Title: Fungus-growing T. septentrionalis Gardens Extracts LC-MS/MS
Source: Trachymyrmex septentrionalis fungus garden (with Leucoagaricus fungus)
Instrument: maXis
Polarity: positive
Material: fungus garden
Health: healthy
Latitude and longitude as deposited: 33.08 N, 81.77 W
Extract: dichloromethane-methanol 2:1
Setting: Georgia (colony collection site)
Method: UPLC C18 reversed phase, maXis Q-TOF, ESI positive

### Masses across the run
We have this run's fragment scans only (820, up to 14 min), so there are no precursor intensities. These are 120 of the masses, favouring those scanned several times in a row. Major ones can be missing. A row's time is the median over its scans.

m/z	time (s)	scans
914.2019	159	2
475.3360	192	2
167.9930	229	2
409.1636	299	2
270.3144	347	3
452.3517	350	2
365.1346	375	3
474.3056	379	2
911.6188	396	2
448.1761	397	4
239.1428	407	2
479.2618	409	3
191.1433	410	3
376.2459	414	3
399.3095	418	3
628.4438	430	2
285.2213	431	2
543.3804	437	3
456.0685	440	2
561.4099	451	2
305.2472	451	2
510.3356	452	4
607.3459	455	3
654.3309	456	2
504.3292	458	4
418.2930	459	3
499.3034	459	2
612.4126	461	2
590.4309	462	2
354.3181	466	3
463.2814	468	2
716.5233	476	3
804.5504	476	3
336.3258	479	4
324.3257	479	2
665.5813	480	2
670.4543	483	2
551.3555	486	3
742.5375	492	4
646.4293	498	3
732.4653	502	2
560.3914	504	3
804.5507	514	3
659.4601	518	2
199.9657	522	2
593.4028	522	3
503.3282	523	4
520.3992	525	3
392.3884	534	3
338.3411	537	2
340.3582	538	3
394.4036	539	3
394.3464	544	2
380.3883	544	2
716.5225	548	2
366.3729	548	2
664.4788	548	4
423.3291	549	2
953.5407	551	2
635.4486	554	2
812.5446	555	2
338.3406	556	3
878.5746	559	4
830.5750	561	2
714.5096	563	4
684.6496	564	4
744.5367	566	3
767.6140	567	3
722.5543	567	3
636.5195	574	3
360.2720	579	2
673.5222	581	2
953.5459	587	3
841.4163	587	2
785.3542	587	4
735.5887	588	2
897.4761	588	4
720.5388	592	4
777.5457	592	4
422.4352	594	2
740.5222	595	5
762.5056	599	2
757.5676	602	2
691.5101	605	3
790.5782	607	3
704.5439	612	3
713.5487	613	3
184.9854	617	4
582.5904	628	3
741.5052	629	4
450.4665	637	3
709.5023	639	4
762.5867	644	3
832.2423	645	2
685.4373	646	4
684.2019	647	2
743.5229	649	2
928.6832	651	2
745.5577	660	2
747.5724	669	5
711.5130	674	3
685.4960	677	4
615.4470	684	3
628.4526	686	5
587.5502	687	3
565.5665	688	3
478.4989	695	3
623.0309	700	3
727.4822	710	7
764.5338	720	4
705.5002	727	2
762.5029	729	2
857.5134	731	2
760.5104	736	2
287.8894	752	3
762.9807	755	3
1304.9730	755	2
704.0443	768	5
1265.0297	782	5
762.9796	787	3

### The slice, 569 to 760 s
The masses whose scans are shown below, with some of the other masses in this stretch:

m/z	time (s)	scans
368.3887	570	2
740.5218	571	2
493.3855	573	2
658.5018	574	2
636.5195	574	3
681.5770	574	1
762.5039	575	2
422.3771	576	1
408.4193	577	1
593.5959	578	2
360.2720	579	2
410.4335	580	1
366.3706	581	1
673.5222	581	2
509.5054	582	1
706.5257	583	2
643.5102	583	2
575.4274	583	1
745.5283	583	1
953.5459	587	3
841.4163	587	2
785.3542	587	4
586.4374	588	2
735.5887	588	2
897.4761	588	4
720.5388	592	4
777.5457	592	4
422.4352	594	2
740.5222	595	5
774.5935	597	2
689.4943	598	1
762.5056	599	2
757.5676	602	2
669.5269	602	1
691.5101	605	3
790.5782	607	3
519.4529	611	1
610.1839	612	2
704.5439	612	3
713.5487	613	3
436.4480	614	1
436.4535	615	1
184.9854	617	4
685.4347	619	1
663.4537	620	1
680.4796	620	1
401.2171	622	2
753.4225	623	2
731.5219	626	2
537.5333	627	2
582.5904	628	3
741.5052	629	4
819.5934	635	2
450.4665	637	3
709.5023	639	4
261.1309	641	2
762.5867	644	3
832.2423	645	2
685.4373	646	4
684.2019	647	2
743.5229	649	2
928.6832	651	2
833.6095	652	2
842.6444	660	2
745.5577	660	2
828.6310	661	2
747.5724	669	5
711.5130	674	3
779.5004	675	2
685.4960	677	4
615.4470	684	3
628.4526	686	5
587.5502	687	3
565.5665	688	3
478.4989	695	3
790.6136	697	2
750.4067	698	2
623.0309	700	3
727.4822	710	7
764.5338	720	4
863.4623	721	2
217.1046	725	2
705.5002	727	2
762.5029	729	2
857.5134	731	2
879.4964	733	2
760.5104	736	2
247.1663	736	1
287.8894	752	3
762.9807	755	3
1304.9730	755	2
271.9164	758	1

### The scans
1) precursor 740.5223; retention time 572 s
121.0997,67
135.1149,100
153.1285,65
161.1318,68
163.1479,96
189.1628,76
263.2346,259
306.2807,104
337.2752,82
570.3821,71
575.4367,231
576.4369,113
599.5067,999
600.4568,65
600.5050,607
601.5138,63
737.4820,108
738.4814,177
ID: Lipid: PE 36:4 (C41H74NO8P, [M+H]+).
Peak assignments:
- 600.4568 C30H67NO8P+
- 599.5067 C39H67O4+
- 337.2752 C21H37O3+
- 306.2807 C20H36NO+
- 189.1628 C14H21+
- 163.1479 C12H19+
- 161.1318 C12H17+
- 153.1285 C10H17O+

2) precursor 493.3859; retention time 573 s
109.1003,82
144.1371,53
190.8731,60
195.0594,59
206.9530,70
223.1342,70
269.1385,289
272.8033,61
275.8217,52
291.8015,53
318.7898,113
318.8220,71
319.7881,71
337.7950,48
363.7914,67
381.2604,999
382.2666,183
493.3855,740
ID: Likely formula C28H54O5 ([M+Na]+, ion C28H54NaO5+). This scan alone may not settle the call. Confidence 0.77.
Peak assignments:
- 493.3855 precursor
- 381.2604 C20H38NaO5+
- 223.1342 C13H19O3+
- 109.1003 C8H13+
Candidates for C28H54O5 [M+Na]+, with the chance of each:
- 2-ethylhexyl 6-[6-(2-ethylhexoxy)-6-oxohexoxy]hexanoate, CCCCC(CC)COC(=O)CCCCCOCCCCCC(=O)OCC(CC)CCCC, p=0.17
- other, p=0.83

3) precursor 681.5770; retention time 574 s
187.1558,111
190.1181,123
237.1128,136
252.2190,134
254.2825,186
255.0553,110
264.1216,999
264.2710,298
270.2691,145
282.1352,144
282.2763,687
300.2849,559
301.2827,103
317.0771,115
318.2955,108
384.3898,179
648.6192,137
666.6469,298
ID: Tentative composition C40H77N2O6+. This scan alone may not settle the call.

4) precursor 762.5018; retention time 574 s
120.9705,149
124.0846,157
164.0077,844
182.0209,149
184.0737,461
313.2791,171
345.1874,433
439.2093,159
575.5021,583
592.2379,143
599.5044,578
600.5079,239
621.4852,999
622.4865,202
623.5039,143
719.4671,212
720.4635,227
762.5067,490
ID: Comes out with scan 1, and together they fit one molecule, C41H74NO8P, as [M+H]+ there and [M+Na]+ here. So this ion is probably C41H74NNaO8P+.
Peak assignments:
- 762.5067 precursor
- 720.4635 C38H68NNaO8P+ (C3H6 lost)
- 719.4671 C39H69NaO8P+ (C2H5N lost)
- 621.4852 C39H66NaO4+
- 313.2791 C22H35N+•
- 164.0077 C2H8NNaO4P+

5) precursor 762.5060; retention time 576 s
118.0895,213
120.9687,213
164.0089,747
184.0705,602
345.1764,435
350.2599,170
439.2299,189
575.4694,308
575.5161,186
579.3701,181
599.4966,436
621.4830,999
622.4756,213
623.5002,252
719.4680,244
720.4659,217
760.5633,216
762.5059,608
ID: Comes out with scan 1, and the two masses fit one molecule, C41H74NO8P, as [M+H]+ there and [M+Na]+ here. So this ion is probably C41H74NNaO8P+.
Peak assignments:
- 762.5059 precursor
- 720.4659 C39H70NaO8P+•
- 719.4680 C39H69NaO8P+ (C2H5N lost)
- 621.4830 C39H66NaO4+
- 164.0089 C2H8NNaO4P+
- 120.9687 C2H2O4P+

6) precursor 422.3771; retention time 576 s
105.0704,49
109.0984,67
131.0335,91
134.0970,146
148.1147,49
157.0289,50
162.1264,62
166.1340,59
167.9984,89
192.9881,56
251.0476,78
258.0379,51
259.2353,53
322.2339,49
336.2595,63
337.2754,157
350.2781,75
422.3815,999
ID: Tentative composition C30H48N+. This scan alone may not settle the call.

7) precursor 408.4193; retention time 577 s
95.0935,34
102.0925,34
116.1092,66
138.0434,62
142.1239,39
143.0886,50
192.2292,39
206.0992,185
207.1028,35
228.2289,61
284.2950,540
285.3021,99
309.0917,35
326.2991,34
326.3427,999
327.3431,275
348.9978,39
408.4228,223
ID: Likely formula C27H53NO ([M+H]+, ion C27H54NO+). Confidence 0.92. Class: Fatty Acyls.
Peak assignments:
- 408.4228 precursor
- 326.3427 C21H44NO+ (C6H10 lost)
- 284.2950 C18H38NO+

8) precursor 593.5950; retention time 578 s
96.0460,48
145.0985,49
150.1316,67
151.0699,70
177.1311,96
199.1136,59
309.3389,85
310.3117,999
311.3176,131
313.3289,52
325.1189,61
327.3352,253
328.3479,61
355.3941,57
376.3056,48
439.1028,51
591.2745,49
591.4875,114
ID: Likely formula C38H76N2O2 ([M+H]+, ion C38H77N2O2+). Confidence 0.74.
Peak assignments:
- 355.3941 C24H51O+
- 327.3352 C20H43N2O+
- 310.3117 C20H40NO+
- 145.0985 C6H13N2O2+
Candidates for C38H76N2O2 [M+H]+, with the chance of each:
- CCCCCCCCCCCCCCCCCC(=O)NCCNC(=O)CCCCCCCCCCCCCCCCC, p=0.38
- CC(C)CCCCCCCCCCCCCCC(=O)NCCNC(=O)CCCCCCCCCCCCCCC(C)C, p=0.12
- other, p=0.50

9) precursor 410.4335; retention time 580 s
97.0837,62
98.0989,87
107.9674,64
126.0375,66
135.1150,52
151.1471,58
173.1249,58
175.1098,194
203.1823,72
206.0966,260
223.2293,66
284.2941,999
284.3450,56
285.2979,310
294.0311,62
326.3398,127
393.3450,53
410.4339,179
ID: Likely formula C27H55NO ([M+H]+, ion C27H56NO+). Confidence 0.81. Class: Fatty Acyls.
Peak assignments:
- 410.4339 precursor
- 326.3398 C21H44NO+ (C6H12 lost)
- 284.2941 C18H38NO+
- 151.1471 C11H19+
Candidates for C27H55NO [M+H]+, with the chance of each:
- N-nonyloctadecanamide, CCCCCCCCCCCCCCCCCC(=O)NCCCCCCCCC, p=0.41
- N-(7-methyloctyl)octadecanamide, CCCCCCCCCCCCCCCCCC(=O)NCCCCCCC(C)C, p=0.18
- other, p=0.41

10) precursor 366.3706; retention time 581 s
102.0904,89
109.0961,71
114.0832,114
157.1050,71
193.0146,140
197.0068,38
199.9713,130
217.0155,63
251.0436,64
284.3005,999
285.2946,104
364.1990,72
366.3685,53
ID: The ion is C24H48NO+. This scan alone may not settle the call. Much of the strong signal is not assigned to this ion.

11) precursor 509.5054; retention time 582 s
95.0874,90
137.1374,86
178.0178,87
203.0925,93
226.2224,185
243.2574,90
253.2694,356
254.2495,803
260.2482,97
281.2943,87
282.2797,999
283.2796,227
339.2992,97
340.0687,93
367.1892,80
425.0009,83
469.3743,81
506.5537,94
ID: Tentatively N-[2-(tetradecanoylamino)ethyl]hexadecanamide, CCCCCCCCCCCCCCCC(=O)NCCNC(=O)CCCCCCCCCCCCC or a related isomer (C32H64N2O2, [M+H]+). This scan alone may not settle the call. Confidence 0.63.
Peak assignments:
- 339.2992 C20H39N2O2+
- 282.2797 C18H36NO+
- 281.2943 C18H37N2+
- 254.2495 C16H32NO+

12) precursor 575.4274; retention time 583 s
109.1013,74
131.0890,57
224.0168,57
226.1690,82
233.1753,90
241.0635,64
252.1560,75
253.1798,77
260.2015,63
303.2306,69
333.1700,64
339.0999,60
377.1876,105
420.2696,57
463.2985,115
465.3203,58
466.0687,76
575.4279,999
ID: Tentative composition C33H60NaO6+. This scan alone may not settle the call.

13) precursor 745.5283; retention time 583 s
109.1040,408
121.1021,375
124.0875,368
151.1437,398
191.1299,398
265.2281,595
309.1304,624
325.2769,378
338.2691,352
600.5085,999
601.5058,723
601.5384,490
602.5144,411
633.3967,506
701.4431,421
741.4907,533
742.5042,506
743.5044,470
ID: Small ions: 121.1021 C9H13+. Formula: undetermined. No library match.

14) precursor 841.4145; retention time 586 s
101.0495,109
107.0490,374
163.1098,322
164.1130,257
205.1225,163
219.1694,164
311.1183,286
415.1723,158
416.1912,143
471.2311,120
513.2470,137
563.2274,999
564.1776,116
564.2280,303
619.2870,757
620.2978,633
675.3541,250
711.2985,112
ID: Tentative composition C49H61O12+. This scan alone may not settle the call. Confidence 0.76.
Peak assignments:
- 675.3541 C40H51O9+
- 620.2978 C36H44O9+•
- 619.2870 C36H43O9+
- 564.1776 C34H28O8+•
- 563.2274 C32H35O9+
- 471.2311 C34H31O2+
- 205.1225 C13H17O2+
- 107.0490 C7H7O+
Candidates for C49H60O12 [M+H]+, with the chance of each:
- CC(C)(C)c1cc(CCC(=O)OCC(COC(=O)CCc2ccc(O)cc2)(COC(=O)CCc2ccc(O)cc2)COC(=O)CCc2ccc(O)cc2)cc(C(C)(C)C)c1O, p=0.14
- other, p=0.86

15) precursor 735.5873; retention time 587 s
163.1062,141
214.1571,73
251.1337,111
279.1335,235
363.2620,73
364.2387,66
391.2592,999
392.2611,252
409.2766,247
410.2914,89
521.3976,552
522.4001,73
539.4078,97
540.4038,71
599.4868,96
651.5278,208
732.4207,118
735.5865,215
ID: Tentative composition C43H79N2O7+. Confidence 0.57.
Peak assignments:
- 735.5865 precursor
- 651.5278 C38H71N2O6+ (C5H8O lost)
- 599.4868 C35H67O7+
- 539.4078 C30H55N2O6+
- 521.3976 C30H53N2O5+
- 410.2914 C23H40NO5+
- 391.2592 C22H35N2O4+
- 279.1335 C14H19N2O4+

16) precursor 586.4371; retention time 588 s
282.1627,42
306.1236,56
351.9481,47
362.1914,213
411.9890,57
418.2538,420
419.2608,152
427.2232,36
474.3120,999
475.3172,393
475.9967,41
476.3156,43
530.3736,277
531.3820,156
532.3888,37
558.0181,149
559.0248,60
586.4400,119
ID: Likely formula C36H60NO3P ([M+H]+, ion C36H61NO3P+). Confidence 0.80. Class: Benzene and substituted derivatives.
Peak assignments:
- 586.4400 precursor
- 531.3820 C32H54NO3P+•
- 530.3736 C32H53NO3P+ (C4H8 lost)
- 474.3120 C28H45NO3P+
- 419.2608 C24H38NO3P+•
- 418.2538 C24H37NO3P+
- 306.1236 C16H21NO3P+
Candidates for C36H60NO3P [M+H]+, with the chance of each:
- CCCCN(CCCC)P(=O)(Oc1ccc(C(C)(C)C)cc1C(C)(C)C)Oc1ccc(C(C)(C)C)cc1C(C)(C)C (in silico), p=0.11
- CC(C)(C)c1cc(C(C)(C)C)c(OP(N)(=O)Oc2c(C(C)(C)C)cc(C(C)(C)C)cc2C(C)(C)C)c(C(C)(C)C)c1 (in silico), p=0.03
- other, p=0.86

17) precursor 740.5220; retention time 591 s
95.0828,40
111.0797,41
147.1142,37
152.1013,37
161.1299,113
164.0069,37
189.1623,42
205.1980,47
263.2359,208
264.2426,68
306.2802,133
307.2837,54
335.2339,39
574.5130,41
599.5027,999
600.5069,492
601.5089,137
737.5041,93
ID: phosphatidylethanolamine; PE 36:4; C41H74NO8P; [M+H]+.
Peak assignments:
- 599.5027 C39H67O4+
- 306.2802 C20H36NO+
- 263.2359 C18H31O+
- 111.0797 C7H11O+

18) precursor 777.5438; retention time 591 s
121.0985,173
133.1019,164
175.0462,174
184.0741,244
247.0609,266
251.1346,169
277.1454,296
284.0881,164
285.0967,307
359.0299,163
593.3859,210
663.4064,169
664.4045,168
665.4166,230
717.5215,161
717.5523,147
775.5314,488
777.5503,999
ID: Neutral losses: C2H4O2 to 717.5215. Small ions: 133.1019 C10H13+. Formula: undetermined. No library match.

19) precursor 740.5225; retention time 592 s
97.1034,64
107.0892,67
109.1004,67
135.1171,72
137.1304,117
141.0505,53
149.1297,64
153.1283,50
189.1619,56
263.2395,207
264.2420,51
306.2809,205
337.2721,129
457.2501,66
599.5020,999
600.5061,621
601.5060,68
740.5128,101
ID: [M+H]+ of PE 36:4, C41H74NO8P (rule-based lipid annotation). Sum composition; the individual chains are not resolved.
Peak assignments:
- 599.5020 C39H67O4+
- 337.2721 C21H37O3+
- 306.2809 C20H36NO+
- 153.1283 C10H17O+
- 135.1171 C10H15+
- 109.1004 C8H13+

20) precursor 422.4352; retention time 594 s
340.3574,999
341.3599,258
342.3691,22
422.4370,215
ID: [M+H]+ of C28H55NO; probably N-cyclohexyldocosanamide, CCCCCCCCCCCCCCCCCCCCCC(=O)NC1CCCCC1 or a near isomer. Confidence 0.74. Class: Fatty Acyls.
Peak assignments:
- 422.4370 precursor
- 340.3574 C22H46NO+ (C6H10 lost)

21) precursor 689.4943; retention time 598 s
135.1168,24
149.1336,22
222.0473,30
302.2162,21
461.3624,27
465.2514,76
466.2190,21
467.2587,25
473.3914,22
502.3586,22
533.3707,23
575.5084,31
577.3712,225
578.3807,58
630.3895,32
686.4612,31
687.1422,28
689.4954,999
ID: Small ions: 149.1336 C11H17+, 135.1168 C10H15+. Formula: undetermined. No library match.

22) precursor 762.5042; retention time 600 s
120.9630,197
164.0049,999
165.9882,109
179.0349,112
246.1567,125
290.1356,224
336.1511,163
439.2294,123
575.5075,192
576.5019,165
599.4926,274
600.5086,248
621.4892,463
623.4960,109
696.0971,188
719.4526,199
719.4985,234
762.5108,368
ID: Comes out with scan 17, and the two masses fit one molecule, C41H74NO8P, as [M+H]+ there and [M+Na]+ here. So this ion is probably C41H74NNaO8P+.
Peak assignments:
- 762.5108 precursor
- 719.4985 C40H73NaO7P+ (HNCO lost)
- 719.4526 C38H67NNaO8P+•
- 576.5019 C36H66NO4+
- 179.0349 C9H7O4+
- 165.9882 CH6NNaO5P+

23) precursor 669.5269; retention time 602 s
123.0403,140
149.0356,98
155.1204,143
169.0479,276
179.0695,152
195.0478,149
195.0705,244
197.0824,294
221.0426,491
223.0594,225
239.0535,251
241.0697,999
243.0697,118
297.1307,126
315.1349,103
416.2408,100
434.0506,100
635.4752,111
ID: Tentative composition C39H73O8+. Confidence 0.56.
Peak assignments:
- 416.2408 C21H36O8+•
- 241.0697 C11H13O6+
- 239.0535 C11H11O6+
- 223.0594 C11H11O5+
- 197.0824 C10H13O4+
- 179.0695 C10H11O3+

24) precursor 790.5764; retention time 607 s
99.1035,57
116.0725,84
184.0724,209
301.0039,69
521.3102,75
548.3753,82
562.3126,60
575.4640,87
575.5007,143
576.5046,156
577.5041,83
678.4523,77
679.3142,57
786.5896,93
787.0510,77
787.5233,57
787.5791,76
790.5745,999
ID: Level 3: PC O-38:7 | C46H80NO7P | [M+H]+. Only the total of carbons and double bonds is known.
Peak assignments:
- 790.5745 precursor
- 678.4523 C38H65NO7P+
- 575.5007 C37H67O4+
- 548.3753 C28H55NO7P+
- 184.0724 C5H15NO4P+

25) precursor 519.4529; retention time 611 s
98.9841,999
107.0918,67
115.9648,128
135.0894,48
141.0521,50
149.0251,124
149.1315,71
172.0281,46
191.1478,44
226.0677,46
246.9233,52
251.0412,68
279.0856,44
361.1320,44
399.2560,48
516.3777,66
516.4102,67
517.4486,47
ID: Tentative composition C30H64O4P+. Confidence 0.80. Class: Organic phosphoric acids and derivatives.
Peak assignments:
- 149.1315 C11H17+
- 98.9841 H4O4P+
Candidates for C30H63O4P [M+H]+, with the chance of each:
- tris-decyl phosphate, CCCCCCCCCCOP(=O)(OCCCCCCCCCC)OCCCCCCCCCC, p=0.20
- dipentadecyl hydrogen phosphate, CCCCCCCCCCCCCCCOP(=O)(O)OCCCCCCCCCCCCCCC, p=0.04
- other, p=0.76

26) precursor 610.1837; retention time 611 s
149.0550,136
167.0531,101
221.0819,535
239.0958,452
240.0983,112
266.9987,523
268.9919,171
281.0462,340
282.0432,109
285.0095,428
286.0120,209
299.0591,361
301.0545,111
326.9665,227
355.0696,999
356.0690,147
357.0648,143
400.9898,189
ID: Reads as siloxane background ion. This scan alone may not settle the call. Confidence 0.93.

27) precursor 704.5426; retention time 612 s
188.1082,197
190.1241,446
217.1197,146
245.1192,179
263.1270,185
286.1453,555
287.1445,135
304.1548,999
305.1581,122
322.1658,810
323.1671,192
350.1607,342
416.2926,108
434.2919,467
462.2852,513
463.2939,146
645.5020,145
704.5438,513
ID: Tentative composition C42H74NO7+. This scan alone may not settle the call. Confidence 0.76.
Peak assignments:
- 704.5438 precursor
- 645.5020 C39H67NO6+•
- 463.2939 C26H41NO6+•
- 462.2852 C26H40NO6+
- 434.2919 C25H40NO5+
- 416.2926 C26H40O4+•
- 350.1607 C18H24NO6+
- 322.1658 C17H24NO5+
- 304.1548 C17H22NO4+
- 287.1445 C21H19O+
- 286.1453 C17H20NO3+
- 263.1270 C15H19O4+
- 245.1192 C15H17O3+
- 190.1241 C12H16NO+
- 188.1082 C12H14NO+

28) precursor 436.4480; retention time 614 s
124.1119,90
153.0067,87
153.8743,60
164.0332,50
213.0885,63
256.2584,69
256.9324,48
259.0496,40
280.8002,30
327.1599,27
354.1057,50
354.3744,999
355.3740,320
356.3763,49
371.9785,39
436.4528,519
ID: Tentative composition C29H58NO+. This scan alone may not settle the call. Confidence 0.78.
Peak assignments:
- 436.4528 precursor
- 354.3744 C23H48NO+ (C6H10 lost)
- 124.1119 C8H14N+
Candidates for C29H57NO [M+H]+, with the chance of each:
- N-cyclohexyl-N-methyldocosanamide, CCCCCCCCCCCCCCCCCCCCCC(=O)N(C)C1CCCCC1, p=0.07
- CCCCCCCCCCCCCCCCCCCCCCC(=O)NC1CCCCC1 (in silico), p=0.06
- other, p=0.87

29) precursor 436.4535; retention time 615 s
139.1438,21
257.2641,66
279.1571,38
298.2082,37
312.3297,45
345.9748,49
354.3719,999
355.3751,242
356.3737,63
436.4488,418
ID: Tentative composition C29H58NO+. This scan alone may not settle the call. Confidence 0.89.
Peak assignments:
- 436.4488 precursor
- 354.3719 C23H48NO+ (C6H10 lost)

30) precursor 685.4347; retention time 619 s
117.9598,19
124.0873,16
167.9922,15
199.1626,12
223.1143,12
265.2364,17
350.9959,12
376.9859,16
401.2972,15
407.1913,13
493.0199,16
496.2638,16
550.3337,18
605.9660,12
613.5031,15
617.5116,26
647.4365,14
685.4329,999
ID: Tentative composition C42H63NaO4P+. Another ion of the same compound would help confirm this.

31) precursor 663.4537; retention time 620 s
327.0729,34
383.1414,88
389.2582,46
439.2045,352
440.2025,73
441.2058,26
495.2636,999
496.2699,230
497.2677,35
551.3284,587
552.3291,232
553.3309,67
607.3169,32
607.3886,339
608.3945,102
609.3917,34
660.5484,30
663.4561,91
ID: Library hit: Tris(2,4-di-tert-butylphenyl)phosphate; C42H63O4P; [M+H]+; CC(C)(C)c1ccc(OP(=O)(Oc2ccc(C(C)(C)C)cc2C(C)(C)C)Oc2ccc(C(C)(C)C)cc2C(C)(C)C)c(C(C)(C)C)c1. (Organic acids and derivatives / Organic phosphoric acids and derivatives).
Peak assignments:
- 663.4561 precursor
- 607.3886 C38H56O4P+ (C4H8 lost)
- 551.3284 C34H48O4P+
- 495.2636 C30H40O4P+
- 439.2045 C26H32O4P+
- 383.1414 C22H24O4P+

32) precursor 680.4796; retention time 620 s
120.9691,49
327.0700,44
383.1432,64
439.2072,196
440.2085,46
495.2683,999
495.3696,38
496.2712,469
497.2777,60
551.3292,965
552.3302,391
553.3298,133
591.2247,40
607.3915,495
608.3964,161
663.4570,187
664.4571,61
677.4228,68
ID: Appears at about the same time as scan 31, and the two masses fit one molecule, C42H63O4P, as [M+H]+ there and [M+NH4]+ here. [M+NH4]+ of C42H63O4P, probably Tris(2,4-di-tert-butylphenyl)phosphate, CC(C)(C)c1ccc(OP(=O)(Oc2ccc(C(C)(C)C)cc2C(C)(C)C)Oc2ccc(C(C)(C)C)cc2C(C)(C)C)c(C(C)(C)C)c1. Confidence 0.78. Class: Organic phosphoric acids and derivatives.
Peak assignments:
- 663.4570 C42H64O4P+ (NH3 lost)
- 607.3915 C38H56O4P+ (C4H11N lost)
- 553.3298 C33H48NO4P+•
- 551.3292 C34H48O4P+
- 495.2683 C30H40O4P+
- 439.2072 C26H32O4P+
- 383.1432 C22H24O4P+
- 120.9691 C2H2O4P+
Candidates for C42H63O4P [M+NH4]+, with the chance of each:
- Tris(2,4-di-tert-butylphenyl)phosphate, CC(C)(C)c1ccc(OP(=O)(Oc2ccc(C(C)(C)C)cc2C(C)(C)C)Oc2ccc(C(C)(C)C)cc2C(C)(C)C)c(C(C)(C)C)c1, p=0.78
- other, p=0.22

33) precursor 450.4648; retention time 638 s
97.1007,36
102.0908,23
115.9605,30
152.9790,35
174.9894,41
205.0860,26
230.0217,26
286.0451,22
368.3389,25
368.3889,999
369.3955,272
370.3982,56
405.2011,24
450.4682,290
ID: The ion is C30H60NO+. Confidence 0.90.
Peak assignments:
- 450.4682 precursor
- 368.3889 C24H50NO+ (C6H10 lost)
Candidates for C30H59NO [M+H]+, with the chance of each:
- CCCCCCCCCCCCCCCCCCCCCCCC(=O)NC1CCCCC1 (in silico), p=0.10
- other, p=0.90

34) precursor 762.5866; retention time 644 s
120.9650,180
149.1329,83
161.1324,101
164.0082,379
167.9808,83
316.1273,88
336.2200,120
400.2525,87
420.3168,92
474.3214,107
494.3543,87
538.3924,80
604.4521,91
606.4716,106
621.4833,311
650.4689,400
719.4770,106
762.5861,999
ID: Small ions: 161.1324 C12H17+, 149.1329 C11H17+. Formula: undetermined. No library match.

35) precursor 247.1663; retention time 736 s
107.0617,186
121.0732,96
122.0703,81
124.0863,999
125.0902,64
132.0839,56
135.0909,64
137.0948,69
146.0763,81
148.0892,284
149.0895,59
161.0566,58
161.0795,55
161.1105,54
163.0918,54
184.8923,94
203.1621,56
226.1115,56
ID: The ion is C12H19N6+. Confidence 0.97.
Peak assignments:
- 161.0566 C6H5N6+ (C6H14 lost)
- 135.0909 C8H11N2+
- 124.0863 C6H10N3+
- 122.0703 C6H8N3+
- 107.0617 C6H7N2+

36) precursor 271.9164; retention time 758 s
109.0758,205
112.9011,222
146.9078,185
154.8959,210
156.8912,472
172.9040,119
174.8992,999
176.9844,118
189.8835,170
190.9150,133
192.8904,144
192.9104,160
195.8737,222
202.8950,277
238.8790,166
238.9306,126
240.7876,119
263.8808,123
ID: Formula: undetermined. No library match.

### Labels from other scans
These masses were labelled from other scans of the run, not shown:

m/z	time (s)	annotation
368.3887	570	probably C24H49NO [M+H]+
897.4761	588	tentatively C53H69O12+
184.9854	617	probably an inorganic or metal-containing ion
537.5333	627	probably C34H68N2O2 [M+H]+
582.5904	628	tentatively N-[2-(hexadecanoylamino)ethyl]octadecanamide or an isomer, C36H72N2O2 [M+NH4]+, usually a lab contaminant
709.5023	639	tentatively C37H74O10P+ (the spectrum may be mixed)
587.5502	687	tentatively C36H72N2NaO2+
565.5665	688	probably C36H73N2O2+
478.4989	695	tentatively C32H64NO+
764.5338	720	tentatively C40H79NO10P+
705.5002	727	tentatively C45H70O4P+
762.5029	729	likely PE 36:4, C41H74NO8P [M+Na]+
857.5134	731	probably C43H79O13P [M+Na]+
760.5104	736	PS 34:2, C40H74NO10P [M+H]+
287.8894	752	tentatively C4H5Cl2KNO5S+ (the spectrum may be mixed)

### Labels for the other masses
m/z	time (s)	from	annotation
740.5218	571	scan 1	PE 36:4, C41H74NO8P [M+H]+
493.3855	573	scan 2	probably C28H54O5 [M+Na]+
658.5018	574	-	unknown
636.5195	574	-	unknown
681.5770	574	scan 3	tentatively C40H77N2O6+
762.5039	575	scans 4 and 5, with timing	probably [M+Na]+ of the molecule that gives 740.5218 (PE 36:4)
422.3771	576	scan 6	tentatively C30H48N+
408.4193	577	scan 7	probably C27H53NO [M+H]+
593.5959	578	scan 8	probably C38H76N2O2 [M+H]+
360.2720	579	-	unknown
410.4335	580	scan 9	probably C27H55NO [M+H]+
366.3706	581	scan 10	probably C24H48NO+ (the spectrum may be mixed)
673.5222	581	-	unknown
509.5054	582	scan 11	tentatively N-[2-(tetradecanoylamino)ethyl]hexadecanamide or an isomer, C32H64N2O2 [M+H]+, usually a lab contaminant
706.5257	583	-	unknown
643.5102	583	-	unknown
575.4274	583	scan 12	tentatively C33H60NaO6+
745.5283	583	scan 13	unknown
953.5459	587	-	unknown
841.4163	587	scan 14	tentatively C49H61O12+
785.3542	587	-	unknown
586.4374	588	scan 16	probably C36H60NO3P [M+H]+
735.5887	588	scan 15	tentatively C43H79N2O7+
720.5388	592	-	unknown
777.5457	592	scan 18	unknown
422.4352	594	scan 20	likely N-cyclohexyldocosanamide or an isomer, C28H55NO [M+H]+, usually a lab contaminant
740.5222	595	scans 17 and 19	PE 36:4, C41H74NO8P [M+H]+
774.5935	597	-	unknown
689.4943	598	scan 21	unknown
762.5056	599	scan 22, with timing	probably [M+Na]+ of the molecule that gives 740.5222 (PE 36:4)
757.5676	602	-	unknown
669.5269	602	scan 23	tentatively C39H73O8+
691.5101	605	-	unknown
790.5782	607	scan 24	PC O-38:7, C46H80NO7P [M+H]+
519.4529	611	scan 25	tentatively C30H64O4P+
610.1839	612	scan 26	probably a siloxane background ion
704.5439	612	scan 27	tentatively C42H74NO7+
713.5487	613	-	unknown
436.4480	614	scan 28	tentatively C29H58NO+
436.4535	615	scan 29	tentatively C29H58NO+
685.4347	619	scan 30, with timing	probably [M+Na]+ of the molecule that gives 663.4537 (putatively Tris(2,4-di-tert-butylphenyl)phosphate), usually a lab contaminant
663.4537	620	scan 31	putatively Tris(2,4-di-tert-butylphenyl)phosphate, C42H63O4P [M+H]+, usually a lab contaminant
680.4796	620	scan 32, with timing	probably [M+NH4]+ of the molecule that gives 663.4537 (putatively Tris(2,4-di-tert-butylphenyl)phosphate), usually a lab contaminant
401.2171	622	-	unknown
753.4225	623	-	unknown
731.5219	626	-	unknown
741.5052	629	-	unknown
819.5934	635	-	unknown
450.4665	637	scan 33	C30H60NO+
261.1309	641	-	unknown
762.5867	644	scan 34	unknown
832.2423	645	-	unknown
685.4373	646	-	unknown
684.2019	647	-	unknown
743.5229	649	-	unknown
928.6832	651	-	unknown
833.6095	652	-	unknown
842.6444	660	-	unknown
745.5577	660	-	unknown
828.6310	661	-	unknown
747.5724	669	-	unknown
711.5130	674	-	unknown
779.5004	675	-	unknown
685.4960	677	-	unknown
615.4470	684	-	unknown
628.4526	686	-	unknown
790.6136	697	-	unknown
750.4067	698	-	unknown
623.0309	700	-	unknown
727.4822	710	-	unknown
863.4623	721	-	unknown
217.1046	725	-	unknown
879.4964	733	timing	probably [M+2Na-H]+ of the molecule that gives 857.5134 (C43H79O13P)
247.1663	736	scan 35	C12H19N6+
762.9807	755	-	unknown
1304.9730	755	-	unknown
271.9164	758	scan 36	unknown

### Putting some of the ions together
- At 571 s, 2 masses probably come from one molecule, PE 36:4 (C41H74NO8P): 740.5218 [M+H]+ and 762.5039 [M+Na]+.
- At 595 s, 2 masses probably come from one molecule, PE 36:4 (C41H74NO8P): 740.5222 [M+H]+ and 762.5056 [M+Na]+.
- At 620 s, 3 masses probably come from one molecule, putatively Tris(2,4-di-tert-butylphenyl)phosphate (C42H63O4P), usually a lab contaminant: 663.4537 [M+H]+, 685.4347 [M+Na]+ and 680.4796 [M+NH4]+.
- At 731 s, 2 masses probably come from one molecule, C43H79O13P: 857.5134 [M+Na]+ and 879.4964 [M+2Na-H]+.